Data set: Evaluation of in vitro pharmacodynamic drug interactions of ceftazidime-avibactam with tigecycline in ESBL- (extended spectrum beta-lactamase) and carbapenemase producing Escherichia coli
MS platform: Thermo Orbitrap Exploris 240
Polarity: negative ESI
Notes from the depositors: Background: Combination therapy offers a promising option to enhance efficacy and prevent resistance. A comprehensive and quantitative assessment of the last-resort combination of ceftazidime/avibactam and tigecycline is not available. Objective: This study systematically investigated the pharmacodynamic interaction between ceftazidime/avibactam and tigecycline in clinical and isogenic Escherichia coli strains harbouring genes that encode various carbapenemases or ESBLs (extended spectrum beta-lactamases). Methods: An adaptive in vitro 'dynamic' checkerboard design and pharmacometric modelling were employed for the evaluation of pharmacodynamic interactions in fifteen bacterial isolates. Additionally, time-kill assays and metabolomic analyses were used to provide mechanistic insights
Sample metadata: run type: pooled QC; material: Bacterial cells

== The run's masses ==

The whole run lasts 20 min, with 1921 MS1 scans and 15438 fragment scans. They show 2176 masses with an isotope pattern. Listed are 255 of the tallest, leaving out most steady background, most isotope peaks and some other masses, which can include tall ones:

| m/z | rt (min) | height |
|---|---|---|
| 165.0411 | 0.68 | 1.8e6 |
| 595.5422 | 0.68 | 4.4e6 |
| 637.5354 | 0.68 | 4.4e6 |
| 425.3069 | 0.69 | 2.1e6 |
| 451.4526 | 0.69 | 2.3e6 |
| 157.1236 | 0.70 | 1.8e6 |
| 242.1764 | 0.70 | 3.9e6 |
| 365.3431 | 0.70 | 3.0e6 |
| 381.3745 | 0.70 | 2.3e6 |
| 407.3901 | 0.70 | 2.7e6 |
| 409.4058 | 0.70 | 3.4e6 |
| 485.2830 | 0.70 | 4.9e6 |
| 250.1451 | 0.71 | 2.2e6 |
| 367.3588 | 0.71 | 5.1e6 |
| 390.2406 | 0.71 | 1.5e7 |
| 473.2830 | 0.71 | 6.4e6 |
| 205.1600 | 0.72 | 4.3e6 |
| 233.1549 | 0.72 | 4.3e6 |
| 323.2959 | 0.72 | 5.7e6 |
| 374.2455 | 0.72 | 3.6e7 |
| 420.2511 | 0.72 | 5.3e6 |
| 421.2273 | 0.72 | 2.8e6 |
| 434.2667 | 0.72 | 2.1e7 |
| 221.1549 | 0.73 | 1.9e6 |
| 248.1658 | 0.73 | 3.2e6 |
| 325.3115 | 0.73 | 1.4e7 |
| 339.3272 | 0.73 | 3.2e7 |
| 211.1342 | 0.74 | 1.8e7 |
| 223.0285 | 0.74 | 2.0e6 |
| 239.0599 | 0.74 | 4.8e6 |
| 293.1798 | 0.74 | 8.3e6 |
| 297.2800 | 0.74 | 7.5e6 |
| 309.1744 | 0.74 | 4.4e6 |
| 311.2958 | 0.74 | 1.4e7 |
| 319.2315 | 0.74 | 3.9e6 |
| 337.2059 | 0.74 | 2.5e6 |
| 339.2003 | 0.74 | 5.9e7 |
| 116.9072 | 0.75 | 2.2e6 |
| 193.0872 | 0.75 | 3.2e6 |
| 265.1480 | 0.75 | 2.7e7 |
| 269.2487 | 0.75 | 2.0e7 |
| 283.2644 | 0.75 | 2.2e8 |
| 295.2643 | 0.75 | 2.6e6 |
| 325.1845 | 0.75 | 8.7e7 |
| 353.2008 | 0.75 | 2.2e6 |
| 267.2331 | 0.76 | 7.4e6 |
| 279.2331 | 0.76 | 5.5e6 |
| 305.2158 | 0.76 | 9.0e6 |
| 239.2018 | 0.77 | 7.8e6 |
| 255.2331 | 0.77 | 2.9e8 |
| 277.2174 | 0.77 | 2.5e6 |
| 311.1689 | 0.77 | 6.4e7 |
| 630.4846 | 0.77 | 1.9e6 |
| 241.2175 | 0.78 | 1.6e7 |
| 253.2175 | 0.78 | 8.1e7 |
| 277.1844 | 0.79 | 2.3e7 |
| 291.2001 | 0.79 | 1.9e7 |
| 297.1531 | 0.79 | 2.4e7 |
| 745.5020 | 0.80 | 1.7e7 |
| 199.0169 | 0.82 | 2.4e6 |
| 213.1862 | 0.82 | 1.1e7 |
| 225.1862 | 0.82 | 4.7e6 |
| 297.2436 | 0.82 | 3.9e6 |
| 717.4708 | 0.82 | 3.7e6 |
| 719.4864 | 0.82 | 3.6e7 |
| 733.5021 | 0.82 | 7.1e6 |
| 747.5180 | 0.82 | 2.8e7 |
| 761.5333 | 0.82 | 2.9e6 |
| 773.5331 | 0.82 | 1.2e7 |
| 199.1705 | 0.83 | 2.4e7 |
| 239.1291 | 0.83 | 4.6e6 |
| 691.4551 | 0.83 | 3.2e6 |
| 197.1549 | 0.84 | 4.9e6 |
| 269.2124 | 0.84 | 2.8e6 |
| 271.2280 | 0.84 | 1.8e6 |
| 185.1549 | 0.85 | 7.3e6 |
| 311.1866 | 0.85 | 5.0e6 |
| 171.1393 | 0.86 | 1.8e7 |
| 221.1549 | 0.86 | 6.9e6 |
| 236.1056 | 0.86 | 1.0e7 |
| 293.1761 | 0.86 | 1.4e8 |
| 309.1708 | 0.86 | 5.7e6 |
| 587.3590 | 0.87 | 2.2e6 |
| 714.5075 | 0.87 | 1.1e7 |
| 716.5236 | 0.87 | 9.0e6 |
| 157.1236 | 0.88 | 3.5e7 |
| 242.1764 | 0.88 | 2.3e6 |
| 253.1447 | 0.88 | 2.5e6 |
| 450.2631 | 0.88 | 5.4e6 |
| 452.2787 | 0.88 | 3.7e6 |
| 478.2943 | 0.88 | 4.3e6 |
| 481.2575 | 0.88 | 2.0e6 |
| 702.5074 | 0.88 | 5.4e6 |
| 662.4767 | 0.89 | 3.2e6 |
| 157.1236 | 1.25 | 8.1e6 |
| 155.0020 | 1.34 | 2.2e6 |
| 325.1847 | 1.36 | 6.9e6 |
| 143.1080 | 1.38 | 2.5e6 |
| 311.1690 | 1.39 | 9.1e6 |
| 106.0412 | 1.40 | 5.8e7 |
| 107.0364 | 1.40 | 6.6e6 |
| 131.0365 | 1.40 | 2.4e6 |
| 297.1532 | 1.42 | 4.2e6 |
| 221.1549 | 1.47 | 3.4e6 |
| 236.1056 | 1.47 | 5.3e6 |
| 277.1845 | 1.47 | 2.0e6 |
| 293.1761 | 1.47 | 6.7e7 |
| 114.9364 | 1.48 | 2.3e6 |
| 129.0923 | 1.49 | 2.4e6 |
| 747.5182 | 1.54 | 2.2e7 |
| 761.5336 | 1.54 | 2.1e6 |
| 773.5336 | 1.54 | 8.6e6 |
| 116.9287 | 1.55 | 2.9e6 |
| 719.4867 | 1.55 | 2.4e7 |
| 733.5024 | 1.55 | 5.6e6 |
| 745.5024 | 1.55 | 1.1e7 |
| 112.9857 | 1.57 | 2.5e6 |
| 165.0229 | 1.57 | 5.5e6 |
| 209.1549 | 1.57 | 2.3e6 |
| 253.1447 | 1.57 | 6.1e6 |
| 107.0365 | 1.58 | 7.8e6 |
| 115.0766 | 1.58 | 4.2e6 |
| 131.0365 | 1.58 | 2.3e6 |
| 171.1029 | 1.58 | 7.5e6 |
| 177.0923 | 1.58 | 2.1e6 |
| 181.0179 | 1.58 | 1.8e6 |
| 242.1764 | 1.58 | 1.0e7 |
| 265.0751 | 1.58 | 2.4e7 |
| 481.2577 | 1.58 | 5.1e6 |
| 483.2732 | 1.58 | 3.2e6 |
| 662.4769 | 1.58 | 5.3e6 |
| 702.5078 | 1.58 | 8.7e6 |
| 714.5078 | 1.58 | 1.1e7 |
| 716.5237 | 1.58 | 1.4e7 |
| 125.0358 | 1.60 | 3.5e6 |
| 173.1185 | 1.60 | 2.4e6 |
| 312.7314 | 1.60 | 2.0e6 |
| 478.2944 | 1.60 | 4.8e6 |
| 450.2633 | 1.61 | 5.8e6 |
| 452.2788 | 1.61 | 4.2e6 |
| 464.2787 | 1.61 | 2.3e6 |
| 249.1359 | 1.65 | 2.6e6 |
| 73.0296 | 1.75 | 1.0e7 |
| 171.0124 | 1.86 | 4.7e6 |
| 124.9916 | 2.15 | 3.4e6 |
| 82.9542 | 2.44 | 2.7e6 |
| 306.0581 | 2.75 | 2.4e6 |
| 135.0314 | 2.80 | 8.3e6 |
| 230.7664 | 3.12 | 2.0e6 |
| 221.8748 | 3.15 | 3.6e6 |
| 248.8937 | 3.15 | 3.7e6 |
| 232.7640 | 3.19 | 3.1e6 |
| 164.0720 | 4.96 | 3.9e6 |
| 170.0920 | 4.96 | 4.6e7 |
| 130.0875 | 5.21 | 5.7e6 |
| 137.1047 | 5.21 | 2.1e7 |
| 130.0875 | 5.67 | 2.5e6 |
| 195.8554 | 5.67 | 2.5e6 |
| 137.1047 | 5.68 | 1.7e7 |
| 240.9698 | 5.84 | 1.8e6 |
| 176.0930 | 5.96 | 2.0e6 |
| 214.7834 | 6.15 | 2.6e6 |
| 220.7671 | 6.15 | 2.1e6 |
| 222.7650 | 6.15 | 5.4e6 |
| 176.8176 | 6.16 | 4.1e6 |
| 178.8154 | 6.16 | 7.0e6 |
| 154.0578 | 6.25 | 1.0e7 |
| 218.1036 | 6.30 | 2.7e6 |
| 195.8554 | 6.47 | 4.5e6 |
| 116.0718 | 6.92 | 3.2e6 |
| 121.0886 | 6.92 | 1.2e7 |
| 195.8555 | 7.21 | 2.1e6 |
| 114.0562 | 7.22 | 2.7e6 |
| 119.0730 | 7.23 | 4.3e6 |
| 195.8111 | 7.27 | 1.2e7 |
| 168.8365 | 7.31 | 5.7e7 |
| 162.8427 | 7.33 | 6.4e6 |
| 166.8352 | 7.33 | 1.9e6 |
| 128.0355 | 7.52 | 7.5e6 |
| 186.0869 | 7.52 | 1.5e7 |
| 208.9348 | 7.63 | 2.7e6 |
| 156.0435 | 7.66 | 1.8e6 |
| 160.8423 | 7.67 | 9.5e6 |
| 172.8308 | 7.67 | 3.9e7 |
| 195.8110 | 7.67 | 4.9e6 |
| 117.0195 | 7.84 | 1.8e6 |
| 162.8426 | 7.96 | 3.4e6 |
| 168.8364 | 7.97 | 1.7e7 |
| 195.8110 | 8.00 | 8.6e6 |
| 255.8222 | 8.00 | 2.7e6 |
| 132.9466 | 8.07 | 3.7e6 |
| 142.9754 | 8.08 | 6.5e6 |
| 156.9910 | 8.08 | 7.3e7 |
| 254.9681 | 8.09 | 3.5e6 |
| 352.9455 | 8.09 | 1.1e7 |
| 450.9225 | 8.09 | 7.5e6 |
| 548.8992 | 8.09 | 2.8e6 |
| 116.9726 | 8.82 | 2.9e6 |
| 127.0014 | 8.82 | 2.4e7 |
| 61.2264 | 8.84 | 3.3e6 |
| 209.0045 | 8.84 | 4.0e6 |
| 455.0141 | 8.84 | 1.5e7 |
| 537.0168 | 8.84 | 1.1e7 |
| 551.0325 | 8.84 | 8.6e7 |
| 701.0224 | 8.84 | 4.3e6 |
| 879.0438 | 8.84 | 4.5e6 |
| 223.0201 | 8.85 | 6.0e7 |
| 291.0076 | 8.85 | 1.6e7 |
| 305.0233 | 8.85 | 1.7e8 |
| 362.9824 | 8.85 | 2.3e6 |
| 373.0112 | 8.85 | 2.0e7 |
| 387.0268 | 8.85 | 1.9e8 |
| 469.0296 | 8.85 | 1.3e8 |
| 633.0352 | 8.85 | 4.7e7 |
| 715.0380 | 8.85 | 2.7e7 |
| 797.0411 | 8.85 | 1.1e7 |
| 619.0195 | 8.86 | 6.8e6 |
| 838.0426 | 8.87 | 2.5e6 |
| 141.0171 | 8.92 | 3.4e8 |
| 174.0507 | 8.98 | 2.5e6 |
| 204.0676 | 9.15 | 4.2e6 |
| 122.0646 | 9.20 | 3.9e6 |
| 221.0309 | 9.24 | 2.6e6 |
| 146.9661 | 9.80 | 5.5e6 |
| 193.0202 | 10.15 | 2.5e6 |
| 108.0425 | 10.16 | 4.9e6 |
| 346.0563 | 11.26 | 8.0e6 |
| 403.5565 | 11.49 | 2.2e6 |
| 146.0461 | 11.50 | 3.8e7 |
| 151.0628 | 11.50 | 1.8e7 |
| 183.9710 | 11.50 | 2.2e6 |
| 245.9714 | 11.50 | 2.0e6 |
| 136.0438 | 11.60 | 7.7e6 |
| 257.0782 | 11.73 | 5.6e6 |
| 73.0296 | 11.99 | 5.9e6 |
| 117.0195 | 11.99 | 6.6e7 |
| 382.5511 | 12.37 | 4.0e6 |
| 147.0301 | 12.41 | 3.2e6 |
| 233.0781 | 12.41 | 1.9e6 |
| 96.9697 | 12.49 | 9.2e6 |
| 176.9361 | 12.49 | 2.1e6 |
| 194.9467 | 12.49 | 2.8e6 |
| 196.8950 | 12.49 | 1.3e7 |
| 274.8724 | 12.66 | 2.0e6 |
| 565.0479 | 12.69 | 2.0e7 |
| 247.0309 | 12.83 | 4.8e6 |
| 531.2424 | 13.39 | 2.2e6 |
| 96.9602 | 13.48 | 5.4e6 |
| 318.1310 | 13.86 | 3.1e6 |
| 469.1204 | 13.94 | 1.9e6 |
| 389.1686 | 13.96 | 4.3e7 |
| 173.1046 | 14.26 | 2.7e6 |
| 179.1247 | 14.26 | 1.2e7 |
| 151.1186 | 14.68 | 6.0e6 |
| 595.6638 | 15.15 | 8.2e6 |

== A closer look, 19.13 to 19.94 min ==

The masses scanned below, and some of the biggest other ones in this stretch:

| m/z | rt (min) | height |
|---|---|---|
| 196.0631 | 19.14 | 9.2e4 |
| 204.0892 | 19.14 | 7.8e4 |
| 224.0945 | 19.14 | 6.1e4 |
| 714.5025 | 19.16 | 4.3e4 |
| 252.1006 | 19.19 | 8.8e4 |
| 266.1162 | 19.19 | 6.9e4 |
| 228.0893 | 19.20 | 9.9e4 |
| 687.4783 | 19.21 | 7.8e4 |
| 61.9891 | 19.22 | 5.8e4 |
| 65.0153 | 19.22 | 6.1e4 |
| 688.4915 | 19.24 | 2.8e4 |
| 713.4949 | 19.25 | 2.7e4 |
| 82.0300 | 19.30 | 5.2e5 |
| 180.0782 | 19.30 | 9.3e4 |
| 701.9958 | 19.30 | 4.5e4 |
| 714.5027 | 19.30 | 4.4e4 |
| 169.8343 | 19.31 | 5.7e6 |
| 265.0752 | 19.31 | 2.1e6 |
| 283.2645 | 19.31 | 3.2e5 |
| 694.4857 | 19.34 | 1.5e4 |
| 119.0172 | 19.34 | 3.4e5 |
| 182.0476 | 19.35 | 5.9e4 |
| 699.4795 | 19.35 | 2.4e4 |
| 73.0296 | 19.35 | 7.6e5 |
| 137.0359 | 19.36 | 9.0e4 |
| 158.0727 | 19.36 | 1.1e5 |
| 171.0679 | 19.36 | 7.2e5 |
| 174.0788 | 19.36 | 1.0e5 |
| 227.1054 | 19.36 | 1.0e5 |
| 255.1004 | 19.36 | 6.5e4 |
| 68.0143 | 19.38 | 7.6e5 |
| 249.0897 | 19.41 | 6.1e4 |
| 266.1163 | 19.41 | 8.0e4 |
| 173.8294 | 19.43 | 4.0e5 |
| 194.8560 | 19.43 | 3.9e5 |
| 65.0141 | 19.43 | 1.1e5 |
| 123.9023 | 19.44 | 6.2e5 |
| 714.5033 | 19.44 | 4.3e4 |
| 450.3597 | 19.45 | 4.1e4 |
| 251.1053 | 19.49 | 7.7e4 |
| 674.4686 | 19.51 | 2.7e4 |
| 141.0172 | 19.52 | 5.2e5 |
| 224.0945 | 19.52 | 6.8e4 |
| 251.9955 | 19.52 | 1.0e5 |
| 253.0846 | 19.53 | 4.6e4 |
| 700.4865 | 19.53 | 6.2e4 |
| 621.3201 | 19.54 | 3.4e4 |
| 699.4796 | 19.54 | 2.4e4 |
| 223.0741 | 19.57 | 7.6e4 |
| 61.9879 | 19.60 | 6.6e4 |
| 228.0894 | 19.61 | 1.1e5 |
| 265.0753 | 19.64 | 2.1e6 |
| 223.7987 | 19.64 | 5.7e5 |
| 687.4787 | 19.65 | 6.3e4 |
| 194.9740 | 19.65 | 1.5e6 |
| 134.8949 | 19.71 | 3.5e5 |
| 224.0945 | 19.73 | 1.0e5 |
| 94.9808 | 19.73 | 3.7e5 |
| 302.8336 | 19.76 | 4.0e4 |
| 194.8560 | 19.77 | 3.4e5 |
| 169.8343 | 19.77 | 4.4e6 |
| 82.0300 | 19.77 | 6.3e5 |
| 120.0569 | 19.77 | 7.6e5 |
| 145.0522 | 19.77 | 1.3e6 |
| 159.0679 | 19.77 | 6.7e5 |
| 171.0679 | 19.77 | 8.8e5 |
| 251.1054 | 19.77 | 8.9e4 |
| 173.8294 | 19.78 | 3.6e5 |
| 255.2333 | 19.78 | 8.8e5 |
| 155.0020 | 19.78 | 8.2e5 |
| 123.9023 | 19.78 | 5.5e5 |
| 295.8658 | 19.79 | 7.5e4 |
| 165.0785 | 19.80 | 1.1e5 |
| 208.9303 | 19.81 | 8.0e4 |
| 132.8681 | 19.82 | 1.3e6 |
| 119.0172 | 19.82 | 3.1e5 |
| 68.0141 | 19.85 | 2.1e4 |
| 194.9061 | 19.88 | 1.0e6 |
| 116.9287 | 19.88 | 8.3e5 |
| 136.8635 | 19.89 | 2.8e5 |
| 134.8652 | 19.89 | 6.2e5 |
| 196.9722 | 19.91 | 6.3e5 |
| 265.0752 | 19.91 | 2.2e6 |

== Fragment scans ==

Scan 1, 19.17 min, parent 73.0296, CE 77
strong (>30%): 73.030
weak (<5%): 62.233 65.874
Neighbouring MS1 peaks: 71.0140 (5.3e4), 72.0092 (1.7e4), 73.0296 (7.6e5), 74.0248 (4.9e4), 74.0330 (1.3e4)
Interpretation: Ion formula probably C3H5O2-. This scan alone may not settle the call.

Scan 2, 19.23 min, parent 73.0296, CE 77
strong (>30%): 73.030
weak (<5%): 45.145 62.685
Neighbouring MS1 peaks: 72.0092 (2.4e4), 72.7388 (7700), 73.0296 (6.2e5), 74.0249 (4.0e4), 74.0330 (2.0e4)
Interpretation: The ion is C3H5O2-. This scan alone may not settle the call.

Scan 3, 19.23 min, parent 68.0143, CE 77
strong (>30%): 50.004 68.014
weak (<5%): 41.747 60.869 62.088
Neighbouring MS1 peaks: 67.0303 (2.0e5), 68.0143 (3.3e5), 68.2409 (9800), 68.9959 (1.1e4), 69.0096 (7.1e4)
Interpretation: C3H2NO-; most likely C3H3NO as [M-H]-. No structure assigned. This scan alone may not settle the call.
Peaks:
  m/z 68.014 C3H2NO- (precursor)
  m/z 50.004 C3N- loss of H2O
Possible structures for C3H3NO [M-H]- (probability):
  2-aminocycloprop-2-en-1-one, Nc1cc1=O, p=18%
  Propiolamide, C#CC(N)=O, p=6%
  2-hydroxyprop-2-enenitrile, C=C(O)C#N, p=3%
  other, p=73%

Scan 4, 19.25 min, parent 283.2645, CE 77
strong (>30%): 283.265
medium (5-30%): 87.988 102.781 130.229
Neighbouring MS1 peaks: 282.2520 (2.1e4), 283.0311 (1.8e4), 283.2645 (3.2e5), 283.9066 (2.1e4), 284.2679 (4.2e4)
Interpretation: The ion is C18H35O2-. This scan alone may not settle the call.

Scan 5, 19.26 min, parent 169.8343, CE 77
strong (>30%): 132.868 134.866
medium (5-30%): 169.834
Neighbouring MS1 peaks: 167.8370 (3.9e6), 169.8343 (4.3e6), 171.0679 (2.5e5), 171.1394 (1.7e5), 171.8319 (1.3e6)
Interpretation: Reads as inorganic or metal-containing ion. This scan alone may not settle the call.

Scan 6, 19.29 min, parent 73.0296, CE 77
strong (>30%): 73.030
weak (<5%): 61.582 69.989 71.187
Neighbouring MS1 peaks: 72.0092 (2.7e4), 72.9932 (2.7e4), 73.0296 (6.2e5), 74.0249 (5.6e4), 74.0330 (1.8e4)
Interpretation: Ion formula probably C3H5O2-. This scan alone may not settle the call.

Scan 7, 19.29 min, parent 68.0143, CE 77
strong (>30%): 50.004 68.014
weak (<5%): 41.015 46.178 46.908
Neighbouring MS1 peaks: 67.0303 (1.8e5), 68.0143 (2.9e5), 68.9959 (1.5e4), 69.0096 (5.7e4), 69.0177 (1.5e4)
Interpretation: C3H2NO-; most likely C3H3NO as [M-H]-. No structure assigned.
Peaks:
  m/z 68.014 C3H2NO- (precursor)
  m/z 50.004 C3N- loss of H2O
Possible structures for C3H3NO [M-H]- (probability):
  2-aminocycloprop-2-en-1-one, Nc1cc1=O, p=7%
  Propiolamide, C#CC(N)=O, p=7%
  2-hydroxyprop-2-enenitrile, C=C(O)C#N, p=4%
  other, p=82%

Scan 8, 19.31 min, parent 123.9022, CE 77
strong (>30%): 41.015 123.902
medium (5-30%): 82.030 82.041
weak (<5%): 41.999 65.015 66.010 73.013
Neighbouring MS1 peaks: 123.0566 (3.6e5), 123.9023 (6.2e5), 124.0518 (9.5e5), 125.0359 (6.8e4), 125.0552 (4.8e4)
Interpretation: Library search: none. No confident formula. The spectrum may be mixed.

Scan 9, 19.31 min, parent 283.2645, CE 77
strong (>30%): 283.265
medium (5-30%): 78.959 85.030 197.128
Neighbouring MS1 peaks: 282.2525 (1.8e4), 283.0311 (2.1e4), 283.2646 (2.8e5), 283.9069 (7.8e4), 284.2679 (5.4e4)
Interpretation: The ion is C18H35O2-.

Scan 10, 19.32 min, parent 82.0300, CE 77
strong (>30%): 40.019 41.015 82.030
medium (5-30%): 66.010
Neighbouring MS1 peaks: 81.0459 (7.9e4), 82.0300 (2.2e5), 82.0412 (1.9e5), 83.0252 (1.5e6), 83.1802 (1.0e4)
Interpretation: Ion formula probably C4H4NO-. This scan alone may not settle the call.

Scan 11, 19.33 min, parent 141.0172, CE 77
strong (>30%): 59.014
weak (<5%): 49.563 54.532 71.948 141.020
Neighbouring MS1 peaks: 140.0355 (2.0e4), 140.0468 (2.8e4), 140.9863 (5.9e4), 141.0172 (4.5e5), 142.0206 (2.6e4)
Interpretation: Ion formula probably C4H6NaO4-. Another ion of the same compound would help confirm this.
Peaks:
  m/z 59.014 C2H3O2- loss of C2H3NaO2

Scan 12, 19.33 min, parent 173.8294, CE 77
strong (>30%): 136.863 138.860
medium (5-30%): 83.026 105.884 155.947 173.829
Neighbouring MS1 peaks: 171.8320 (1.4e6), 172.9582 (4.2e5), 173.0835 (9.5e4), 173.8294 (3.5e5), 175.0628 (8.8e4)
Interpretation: Reads as inorganic or metal-containing ion.

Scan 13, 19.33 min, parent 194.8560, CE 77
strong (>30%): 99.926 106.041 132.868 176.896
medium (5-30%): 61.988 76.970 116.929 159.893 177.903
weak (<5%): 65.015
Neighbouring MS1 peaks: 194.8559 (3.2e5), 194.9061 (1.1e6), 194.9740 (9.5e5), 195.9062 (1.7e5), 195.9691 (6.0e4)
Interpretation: Reads as inorganic or metal-containing ion. The spectrum may be mixed.

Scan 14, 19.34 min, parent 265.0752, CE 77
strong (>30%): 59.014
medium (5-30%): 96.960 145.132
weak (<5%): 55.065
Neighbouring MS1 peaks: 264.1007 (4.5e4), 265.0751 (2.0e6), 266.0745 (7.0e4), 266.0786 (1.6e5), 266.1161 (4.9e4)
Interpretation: Ion formula probably C10H17O6S-.
Peaks:
  m/z 96.960 HO4S- loss of C10H16O2
  m/z 59.014 C2H3O2-

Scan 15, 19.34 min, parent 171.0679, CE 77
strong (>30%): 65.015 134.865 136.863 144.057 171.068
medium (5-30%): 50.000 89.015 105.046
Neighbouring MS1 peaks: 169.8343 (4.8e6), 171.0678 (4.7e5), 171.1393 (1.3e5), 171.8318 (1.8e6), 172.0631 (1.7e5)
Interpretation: C9H7N4-; most likely C9H8N4 as [M-H]-. No structure assigned.

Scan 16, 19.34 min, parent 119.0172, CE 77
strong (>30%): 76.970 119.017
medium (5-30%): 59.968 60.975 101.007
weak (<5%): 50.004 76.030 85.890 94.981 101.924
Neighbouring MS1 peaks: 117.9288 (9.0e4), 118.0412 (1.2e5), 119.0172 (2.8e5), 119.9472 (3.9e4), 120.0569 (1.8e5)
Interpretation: Ion formula probably C4H7O2S-. Class: Sulfonyls.
Peaks:
  m/z 119.017 C4H7O2S- (precursor)
  m/z 101.007 C4H5OS- loss of H2O
  m/z 76.970 CHO2S- loss of C3H6
  m/z 60.975 CHOS- loss of C3H6O

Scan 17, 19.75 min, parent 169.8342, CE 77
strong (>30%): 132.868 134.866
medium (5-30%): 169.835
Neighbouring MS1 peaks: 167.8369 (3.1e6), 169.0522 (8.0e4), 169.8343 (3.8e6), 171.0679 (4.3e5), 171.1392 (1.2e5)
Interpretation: Reads as inorganic or metal-containing ion. This scan alone may not settle the call.

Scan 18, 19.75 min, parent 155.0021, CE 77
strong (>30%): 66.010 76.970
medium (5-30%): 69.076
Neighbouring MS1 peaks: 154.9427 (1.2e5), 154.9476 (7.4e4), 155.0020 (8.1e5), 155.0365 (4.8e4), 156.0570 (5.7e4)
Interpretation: The ion is C3H7O5S-. This scan alone may not settle the call.

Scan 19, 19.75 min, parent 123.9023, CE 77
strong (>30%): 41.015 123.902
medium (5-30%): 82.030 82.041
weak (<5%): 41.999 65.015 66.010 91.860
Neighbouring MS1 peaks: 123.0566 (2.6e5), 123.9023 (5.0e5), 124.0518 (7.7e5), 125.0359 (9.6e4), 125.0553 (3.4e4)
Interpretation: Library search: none. No confident formula. The spectrum may be mixed.

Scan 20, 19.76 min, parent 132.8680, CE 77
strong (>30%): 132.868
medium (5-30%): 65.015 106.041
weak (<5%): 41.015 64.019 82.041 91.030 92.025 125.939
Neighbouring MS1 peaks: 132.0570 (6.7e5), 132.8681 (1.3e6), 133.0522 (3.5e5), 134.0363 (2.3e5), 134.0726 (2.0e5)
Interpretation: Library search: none. No confident formula.

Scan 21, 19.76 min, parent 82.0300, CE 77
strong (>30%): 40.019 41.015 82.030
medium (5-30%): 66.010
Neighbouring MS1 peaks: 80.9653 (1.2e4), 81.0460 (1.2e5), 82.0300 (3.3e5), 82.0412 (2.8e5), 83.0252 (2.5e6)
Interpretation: The ion is C4H4NO-. May be an in-source fragment.

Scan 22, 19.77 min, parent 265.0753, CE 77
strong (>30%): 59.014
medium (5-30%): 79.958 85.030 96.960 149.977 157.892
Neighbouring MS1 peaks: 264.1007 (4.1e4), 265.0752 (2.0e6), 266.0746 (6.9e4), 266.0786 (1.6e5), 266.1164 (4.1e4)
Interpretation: The ion is C10H17O6S-. This scan alone may not settle the call.
Peaks:
  m/z 96.960 HO4S- loss of C10H16O2
  m/z 85.030 C4H5O2- loss of C6H12O4S
  m/z 59.014 C2H3O2-

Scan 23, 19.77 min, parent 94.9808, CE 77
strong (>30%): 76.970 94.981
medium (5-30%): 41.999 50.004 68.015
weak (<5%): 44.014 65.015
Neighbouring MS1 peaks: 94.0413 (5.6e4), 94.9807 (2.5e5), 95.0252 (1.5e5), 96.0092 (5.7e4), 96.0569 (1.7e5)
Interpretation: The ion is CH3O3S-. This scan alone may not settle the call.
Peaks:
  m/z 94.981 CH3O3S- (precursor)
  m/z 76.970 CHO2S- loss of H2O
Possible structures for CH4O3S [M-H]- (probability):
  Methanesulfonic acid, CS(=O)(=O)O, p=23%
  C=S(=O)(O)O, p=5%
  hydroxymethanesulfinic acid, O=S(O)CO, p=3%
  other, p=69%

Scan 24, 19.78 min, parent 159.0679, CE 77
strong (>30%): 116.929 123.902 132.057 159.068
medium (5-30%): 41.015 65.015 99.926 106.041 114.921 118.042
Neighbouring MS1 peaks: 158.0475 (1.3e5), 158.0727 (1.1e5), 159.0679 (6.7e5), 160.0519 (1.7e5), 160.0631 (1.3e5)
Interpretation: The ion is C8H7N4-. This scan alone may not settle the call.

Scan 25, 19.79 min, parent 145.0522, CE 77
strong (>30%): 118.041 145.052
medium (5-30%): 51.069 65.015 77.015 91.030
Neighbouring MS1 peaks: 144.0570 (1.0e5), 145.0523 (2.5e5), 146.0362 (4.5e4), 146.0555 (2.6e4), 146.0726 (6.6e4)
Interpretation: C7H5N4-; most likely C7H6N4 as [M-H]-. No structure assigned. This scan alone may not settle the call.
Peaks:
  m/z 145.052 C7H5N4- (precursor)
  m/z 118.041 C6H4N3- loss of HCN
  m/z 91.030 C5H3N2- loss of C2H2N2
  m/z 77.015 C4HN2- loss of C3H4N2
  m/z 65.015 C3HN2- loss of C4H4N2

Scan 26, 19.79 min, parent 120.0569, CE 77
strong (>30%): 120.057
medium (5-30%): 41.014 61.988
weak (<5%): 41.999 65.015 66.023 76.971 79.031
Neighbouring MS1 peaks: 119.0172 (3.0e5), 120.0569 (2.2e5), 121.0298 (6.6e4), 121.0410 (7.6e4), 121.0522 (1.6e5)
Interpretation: The ion is C6H6N3-.

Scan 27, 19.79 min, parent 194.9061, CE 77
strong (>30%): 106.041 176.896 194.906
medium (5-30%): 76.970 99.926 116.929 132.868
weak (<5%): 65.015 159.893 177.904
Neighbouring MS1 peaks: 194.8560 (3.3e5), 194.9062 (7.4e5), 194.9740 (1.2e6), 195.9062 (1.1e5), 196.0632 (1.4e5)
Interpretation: Reads as inorganic or metal-containing ion. The spectrum may be mixed.

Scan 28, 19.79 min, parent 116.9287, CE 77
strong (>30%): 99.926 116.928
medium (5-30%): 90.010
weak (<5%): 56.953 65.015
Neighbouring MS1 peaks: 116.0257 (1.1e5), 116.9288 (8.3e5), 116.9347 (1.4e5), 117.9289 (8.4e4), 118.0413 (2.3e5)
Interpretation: Reads as inorganic or metal-containing ion.

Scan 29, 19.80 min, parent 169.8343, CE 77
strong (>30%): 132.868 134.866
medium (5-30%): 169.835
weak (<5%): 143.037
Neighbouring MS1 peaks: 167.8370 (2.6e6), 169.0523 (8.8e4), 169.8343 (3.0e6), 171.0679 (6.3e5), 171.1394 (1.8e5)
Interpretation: Reads as inorganic or metal-containing ion. This scan alone may not settle the call.

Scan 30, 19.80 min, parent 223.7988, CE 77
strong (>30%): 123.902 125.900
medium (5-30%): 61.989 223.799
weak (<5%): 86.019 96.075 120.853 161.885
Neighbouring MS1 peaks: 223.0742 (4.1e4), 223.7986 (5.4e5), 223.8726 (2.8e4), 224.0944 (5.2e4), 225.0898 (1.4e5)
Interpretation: Reads as inorganic or metal-containing ion.

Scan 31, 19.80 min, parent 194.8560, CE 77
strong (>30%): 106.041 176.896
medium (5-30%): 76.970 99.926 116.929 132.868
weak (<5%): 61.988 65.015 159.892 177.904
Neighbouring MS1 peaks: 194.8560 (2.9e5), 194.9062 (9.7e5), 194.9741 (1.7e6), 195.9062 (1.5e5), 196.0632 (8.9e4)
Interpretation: Reads as inorganic or metal-containing ion. The spectrum may be mixed.

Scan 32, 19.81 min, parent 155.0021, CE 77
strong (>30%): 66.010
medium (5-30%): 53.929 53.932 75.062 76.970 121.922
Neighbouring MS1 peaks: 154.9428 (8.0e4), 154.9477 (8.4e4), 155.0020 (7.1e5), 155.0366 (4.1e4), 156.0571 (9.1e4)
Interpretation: Ion formula probably C3H7O5S-. This scan alone may not settle the call. Some main peaks are unassigned, so the spectrum may be mixed.

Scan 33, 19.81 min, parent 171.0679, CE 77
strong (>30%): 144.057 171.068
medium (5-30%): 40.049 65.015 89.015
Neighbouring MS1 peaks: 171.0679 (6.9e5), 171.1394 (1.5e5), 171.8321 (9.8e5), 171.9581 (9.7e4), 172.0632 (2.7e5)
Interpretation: C9H7N4-; most likely C9H8N4 as [M-H]-. No structure assigned.
Peaks:
  m/z 171.068 C9H7N4- (precursor)
  m/z 144.057 C8H6N3- loss of HCN
  m/z 65.015 C3HN2- loss of C6H6N2

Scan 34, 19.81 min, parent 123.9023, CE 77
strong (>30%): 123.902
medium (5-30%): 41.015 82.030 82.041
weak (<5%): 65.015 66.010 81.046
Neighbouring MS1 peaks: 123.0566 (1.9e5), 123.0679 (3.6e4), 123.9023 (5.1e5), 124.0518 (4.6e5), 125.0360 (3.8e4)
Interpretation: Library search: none. No confident formula. The spectrum may be mixed.

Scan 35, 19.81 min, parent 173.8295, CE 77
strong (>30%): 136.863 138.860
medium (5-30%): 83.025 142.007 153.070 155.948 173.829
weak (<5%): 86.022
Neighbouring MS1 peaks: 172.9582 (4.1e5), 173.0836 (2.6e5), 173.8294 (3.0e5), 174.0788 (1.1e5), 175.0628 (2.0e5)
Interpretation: Reads as inorganic or metal-containing ion.

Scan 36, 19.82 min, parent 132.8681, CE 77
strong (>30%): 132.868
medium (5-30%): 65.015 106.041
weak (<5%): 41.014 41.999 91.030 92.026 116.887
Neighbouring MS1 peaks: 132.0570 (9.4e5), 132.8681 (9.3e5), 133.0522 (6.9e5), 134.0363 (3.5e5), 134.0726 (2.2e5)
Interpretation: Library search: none. No confident formula.

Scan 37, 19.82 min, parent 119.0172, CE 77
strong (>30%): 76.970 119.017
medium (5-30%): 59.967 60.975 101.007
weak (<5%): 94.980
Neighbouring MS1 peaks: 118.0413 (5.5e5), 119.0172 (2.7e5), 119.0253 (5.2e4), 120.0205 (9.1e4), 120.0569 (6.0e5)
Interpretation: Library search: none. No confident formula. Precursor loses C3H6 to 76.970. The spectrum may be mixed.

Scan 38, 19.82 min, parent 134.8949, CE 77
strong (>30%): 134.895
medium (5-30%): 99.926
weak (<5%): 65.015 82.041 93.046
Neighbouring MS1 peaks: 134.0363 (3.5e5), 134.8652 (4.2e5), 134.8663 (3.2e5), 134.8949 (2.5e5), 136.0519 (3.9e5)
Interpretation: Reads as inorganic or metal-containing ion. This scan alone may not settle the call. The spectrum may be mixed.

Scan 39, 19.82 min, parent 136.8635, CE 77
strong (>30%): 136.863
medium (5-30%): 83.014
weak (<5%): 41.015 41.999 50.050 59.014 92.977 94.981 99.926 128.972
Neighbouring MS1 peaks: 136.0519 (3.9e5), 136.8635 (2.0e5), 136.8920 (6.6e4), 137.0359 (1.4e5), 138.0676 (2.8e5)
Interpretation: Reads as inorganic or metal-containing ion. This scan alone may not settle the call. The spectrum may be mixed.

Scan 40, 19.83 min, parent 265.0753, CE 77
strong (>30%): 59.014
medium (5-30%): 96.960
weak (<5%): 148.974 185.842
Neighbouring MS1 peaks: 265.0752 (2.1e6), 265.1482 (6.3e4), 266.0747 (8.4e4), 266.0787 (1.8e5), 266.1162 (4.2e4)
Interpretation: C10H17O6S-; most likely C10H18O6S as [M-H]-. No structure assigned.
Peaks:
  m/z 96.960 HO4S- loss of C10H16O2
  m/z 59.014 C2H3O2-

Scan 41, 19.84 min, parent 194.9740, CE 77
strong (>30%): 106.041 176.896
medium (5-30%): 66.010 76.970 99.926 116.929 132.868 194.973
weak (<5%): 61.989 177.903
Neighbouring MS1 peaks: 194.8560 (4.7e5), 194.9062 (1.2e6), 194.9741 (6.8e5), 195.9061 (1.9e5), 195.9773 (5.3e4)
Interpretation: Reads as inorganic or metal-containing ion. The spectrum may be mixed.

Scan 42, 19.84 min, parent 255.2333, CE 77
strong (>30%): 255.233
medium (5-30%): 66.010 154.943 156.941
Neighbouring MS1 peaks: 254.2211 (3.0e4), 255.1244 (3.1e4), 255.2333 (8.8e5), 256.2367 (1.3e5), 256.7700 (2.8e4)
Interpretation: Ion formula probably C16H31O2-.

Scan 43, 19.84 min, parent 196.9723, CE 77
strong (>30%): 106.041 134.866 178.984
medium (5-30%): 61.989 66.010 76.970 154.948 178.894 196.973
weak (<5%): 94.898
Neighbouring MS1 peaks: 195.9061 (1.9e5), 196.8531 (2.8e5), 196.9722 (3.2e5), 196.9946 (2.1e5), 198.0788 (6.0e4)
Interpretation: Reads as inorganic or metal-containing ion. The spectrum may be mixed.

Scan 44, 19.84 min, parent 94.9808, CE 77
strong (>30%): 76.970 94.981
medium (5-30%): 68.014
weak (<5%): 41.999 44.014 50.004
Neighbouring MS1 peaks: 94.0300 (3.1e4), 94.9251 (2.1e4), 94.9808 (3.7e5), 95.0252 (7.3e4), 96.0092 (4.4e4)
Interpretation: The ion is CH3O3S-. This scan alone may not settle the call.
Peaks:
  m/z 94.981 CH3O3S- (precursor)
  m/z 76.970 CHO2S- loss of H2O
Possible structures for CH4O3S [M-H]- (probability):
  Methanesulfonic acid, CS(=O)(=O)O, p=22%
  C=S(=O)(O)O, p=5%
  other, p=73%

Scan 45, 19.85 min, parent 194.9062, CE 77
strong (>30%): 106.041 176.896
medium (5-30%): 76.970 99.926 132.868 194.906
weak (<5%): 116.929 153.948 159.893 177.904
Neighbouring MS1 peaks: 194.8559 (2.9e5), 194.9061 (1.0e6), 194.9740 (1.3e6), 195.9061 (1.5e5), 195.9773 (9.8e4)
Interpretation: Reads as inorganic or metal-containing ion. The spectrum may be mixed.

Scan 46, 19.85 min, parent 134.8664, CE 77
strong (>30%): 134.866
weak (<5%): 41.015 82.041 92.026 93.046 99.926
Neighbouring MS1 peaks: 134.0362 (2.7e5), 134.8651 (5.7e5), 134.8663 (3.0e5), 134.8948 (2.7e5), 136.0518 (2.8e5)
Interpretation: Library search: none. No confident formula. The spectrum may be mixed.

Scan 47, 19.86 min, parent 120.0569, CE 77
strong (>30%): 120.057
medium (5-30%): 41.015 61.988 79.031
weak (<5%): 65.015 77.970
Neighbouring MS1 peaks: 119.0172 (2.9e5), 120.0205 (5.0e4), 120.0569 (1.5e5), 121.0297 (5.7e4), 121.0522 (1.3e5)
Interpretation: The ion is C6H6N3-.
Peaks:
  m/z 120.057 C6H6N3- (precursor)
  m/z 79.031 C4H3N2- loss of C2H3N
  m/z 65.015 C3HN2- loss of C3H5N

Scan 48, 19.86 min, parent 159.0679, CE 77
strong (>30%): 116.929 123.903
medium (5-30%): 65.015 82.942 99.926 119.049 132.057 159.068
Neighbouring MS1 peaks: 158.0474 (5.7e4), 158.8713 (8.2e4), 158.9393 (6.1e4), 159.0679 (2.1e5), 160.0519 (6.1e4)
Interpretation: The ion is C8H7N4-. This scan alone may not settle the call. Some main peaks are unassigned, so the spectrum may be mixed.

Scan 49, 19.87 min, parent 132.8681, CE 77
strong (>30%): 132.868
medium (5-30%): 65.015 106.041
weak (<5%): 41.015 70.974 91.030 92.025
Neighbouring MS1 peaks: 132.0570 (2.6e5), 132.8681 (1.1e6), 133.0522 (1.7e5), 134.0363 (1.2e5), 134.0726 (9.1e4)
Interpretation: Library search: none. No confident formula.

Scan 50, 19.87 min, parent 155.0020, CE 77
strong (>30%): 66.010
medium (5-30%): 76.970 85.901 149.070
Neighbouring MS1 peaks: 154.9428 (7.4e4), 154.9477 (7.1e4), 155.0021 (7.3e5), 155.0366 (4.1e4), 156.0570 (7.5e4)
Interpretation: Ion formula probably C3H7O5S-. This scan alone may not settle the call. Some main peaks are unassigned, so the spectrum may be mixed.

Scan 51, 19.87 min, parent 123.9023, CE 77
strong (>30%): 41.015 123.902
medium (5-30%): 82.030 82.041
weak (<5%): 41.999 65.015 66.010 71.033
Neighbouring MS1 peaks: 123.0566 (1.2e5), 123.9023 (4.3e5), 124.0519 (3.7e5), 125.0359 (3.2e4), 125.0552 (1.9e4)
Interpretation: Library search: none. No confident formula.

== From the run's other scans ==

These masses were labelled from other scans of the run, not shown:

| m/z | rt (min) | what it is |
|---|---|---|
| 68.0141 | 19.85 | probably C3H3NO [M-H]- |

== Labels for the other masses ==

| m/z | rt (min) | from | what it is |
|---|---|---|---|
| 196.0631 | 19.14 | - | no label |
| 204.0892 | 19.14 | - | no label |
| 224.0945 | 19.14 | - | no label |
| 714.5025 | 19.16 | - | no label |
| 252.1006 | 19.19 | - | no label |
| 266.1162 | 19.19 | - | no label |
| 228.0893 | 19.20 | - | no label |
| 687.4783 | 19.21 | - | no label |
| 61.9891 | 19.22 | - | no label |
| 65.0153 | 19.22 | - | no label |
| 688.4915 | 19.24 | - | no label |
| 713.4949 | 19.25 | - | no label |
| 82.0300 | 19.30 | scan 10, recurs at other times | tentatively C4H4NO- (perhaps background, or a peak's tail) |
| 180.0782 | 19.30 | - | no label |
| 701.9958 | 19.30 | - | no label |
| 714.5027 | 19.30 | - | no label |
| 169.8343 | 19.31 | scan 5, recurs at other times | probably an inorganic or metal-containing ion (perhaps background, or a peak's tail) |
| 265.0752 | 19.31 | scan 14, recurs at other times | tentatively C10H17O6S- (perhaps background, or a peak's tail) |
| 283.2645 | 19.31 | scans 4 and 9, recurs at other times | probably C18H35O2- (perhaps background, or a peak's tail) |
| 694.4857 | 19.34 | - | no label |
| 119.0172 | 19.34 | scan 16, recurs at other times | tentatively C4H7O2S- (perhaps background, or a peak's tail) |
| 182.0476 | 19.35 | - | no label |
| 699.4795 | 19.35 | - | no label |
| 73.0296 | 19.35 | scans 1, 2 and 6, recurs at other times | tentatively C3H5O2- (perhaps background, or a peak's tail) |
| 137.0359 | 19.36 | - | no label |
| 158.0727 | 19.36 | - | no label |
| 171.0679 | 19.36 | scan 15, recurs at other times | probably C9H8N4 [M-H]- (perhaps background, or a peak's tail) |
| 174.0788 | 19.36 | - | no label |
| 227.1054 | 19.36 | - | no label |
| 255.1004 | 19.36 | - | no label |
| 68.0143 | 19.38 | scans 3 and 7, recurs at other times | probably C3H3NO [M-H]- (perhaps background, or a peak's tail) |
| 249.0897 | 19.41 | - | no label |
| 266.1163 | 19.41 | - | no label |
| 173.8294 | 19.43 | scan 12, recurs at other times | probably an inorganic or metal-containing ion (perhaps background, or a peak's tail) |
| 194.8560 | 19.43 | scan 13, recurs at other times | probably an inorganic or metal-containing ion (perhaps background, or a peak's tail) |
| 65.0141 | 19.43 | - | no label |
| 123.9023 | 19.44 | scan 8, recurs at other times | no label (perhaps background, or a peak's tail) |
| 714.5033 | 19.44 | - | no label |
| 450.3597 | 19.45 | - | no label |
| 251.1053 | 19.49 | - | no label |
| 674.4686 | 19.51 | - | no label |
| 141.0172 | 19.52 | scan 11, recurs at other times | tentatively C4H6NaO4- (perhaps background, or a peak's tail) |
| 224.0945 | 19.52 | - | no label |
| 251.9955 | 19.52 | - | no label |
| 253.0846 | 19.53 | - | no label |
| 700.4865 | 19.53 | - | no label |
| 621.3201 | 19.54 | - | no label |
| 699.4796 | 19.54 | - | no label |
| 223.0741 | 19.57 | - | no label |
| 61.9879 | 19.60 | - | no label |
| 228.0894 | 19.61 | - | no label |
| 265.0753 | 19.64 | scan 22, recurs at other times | probably C10H17O6S- (perhaps background, or a peak's tail) |
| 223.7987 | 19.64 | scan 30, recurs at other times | probably an inorganic or metal-containing ion (perhaps background, or a peak's tail) |
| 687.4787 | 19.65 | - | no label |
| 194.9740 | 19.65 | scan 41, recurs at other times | probably an inorganic or metal-containing ion (perhaps background, or a peak's tail) |
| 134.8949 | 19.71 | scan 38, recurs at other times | probably an inorganic or metal-containing ion (perhaps background, or a peak's tail) |
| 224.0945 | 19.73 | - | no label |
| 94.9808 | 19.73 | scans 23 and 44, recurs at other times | probably CH3O3S- (perhaps background, or a peak's tail) |
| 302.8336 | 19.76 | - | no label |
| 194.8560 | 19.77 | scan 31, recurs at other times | probably an inorganic or metal-containing ion (perhaps background, or a peak's tail) |
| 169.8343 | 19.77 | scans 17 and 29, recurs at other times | probably an inorganic or metal-containing ion (perhaps background, or a peak's tail) |
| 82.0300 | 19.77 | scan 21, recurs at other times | probably C4H4NO- (perhaps background, or a peak's tail) |
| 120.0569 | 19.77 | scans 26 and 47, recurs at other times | probably C6H6N3- (perhaps background, or a peak's tail) |
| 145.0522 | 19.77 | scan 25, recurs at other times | probably C7H6N4 [M-H]- (perhaps background, or a peak's tail) |
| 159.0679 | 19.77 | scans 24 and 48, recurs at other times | probably C8H7N4- (perhaps background, or a peak's tail) |
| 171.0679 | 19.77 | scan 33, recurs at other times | probably C9H8N4 [M-H]- (perhaps background, or a peak's tail) |
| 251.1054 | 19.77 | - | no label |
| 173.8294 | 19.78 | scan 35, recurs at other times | probably an inorganic or metal-containing ion (perhaps background, or a peak's tail) |
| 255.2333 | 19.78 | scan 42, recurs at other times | tentatively C16H31O2- (perhaps background, or a peak's tail) |
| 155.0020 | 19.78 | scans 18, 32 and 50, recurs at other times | probably C3H7O5S- (perhaps background, or a peak's tail) |
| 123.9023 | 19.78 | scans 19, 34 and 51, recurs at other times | no label (perhaps background, or a peak's tail) |
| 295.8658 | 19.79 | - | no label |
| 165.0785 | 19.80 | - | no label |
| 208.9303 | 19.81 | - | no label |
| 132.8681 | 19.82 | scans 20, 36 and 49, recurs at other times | no label (perhaps background, or a peak's tail) |
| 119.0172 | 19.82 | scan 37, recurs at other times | no label (perhaps background, or a peak's tail) |
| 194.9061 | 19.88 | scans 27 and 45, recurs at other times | probably an inorganic or metal-containing ion (perhaps background, or a peak's tail) |
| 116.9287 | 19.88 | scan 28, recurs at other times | probably an inorganic or metal-containing ion (perhaps background, or a peak's tail) |
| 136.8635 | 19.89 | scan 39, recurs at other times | probably an inorganic or metal-containing ion (perhaps background, or a peak's tail) |
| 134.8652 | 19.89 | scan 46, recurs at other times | no label (perhaps background, or a peak's tail) |
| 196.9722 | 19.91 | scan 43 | probably an inorganic or metal-containing ion |
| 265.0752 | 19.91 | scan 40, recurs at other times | probably C10H18O6S [M-H]- (perhaps background, or a peak's tail) |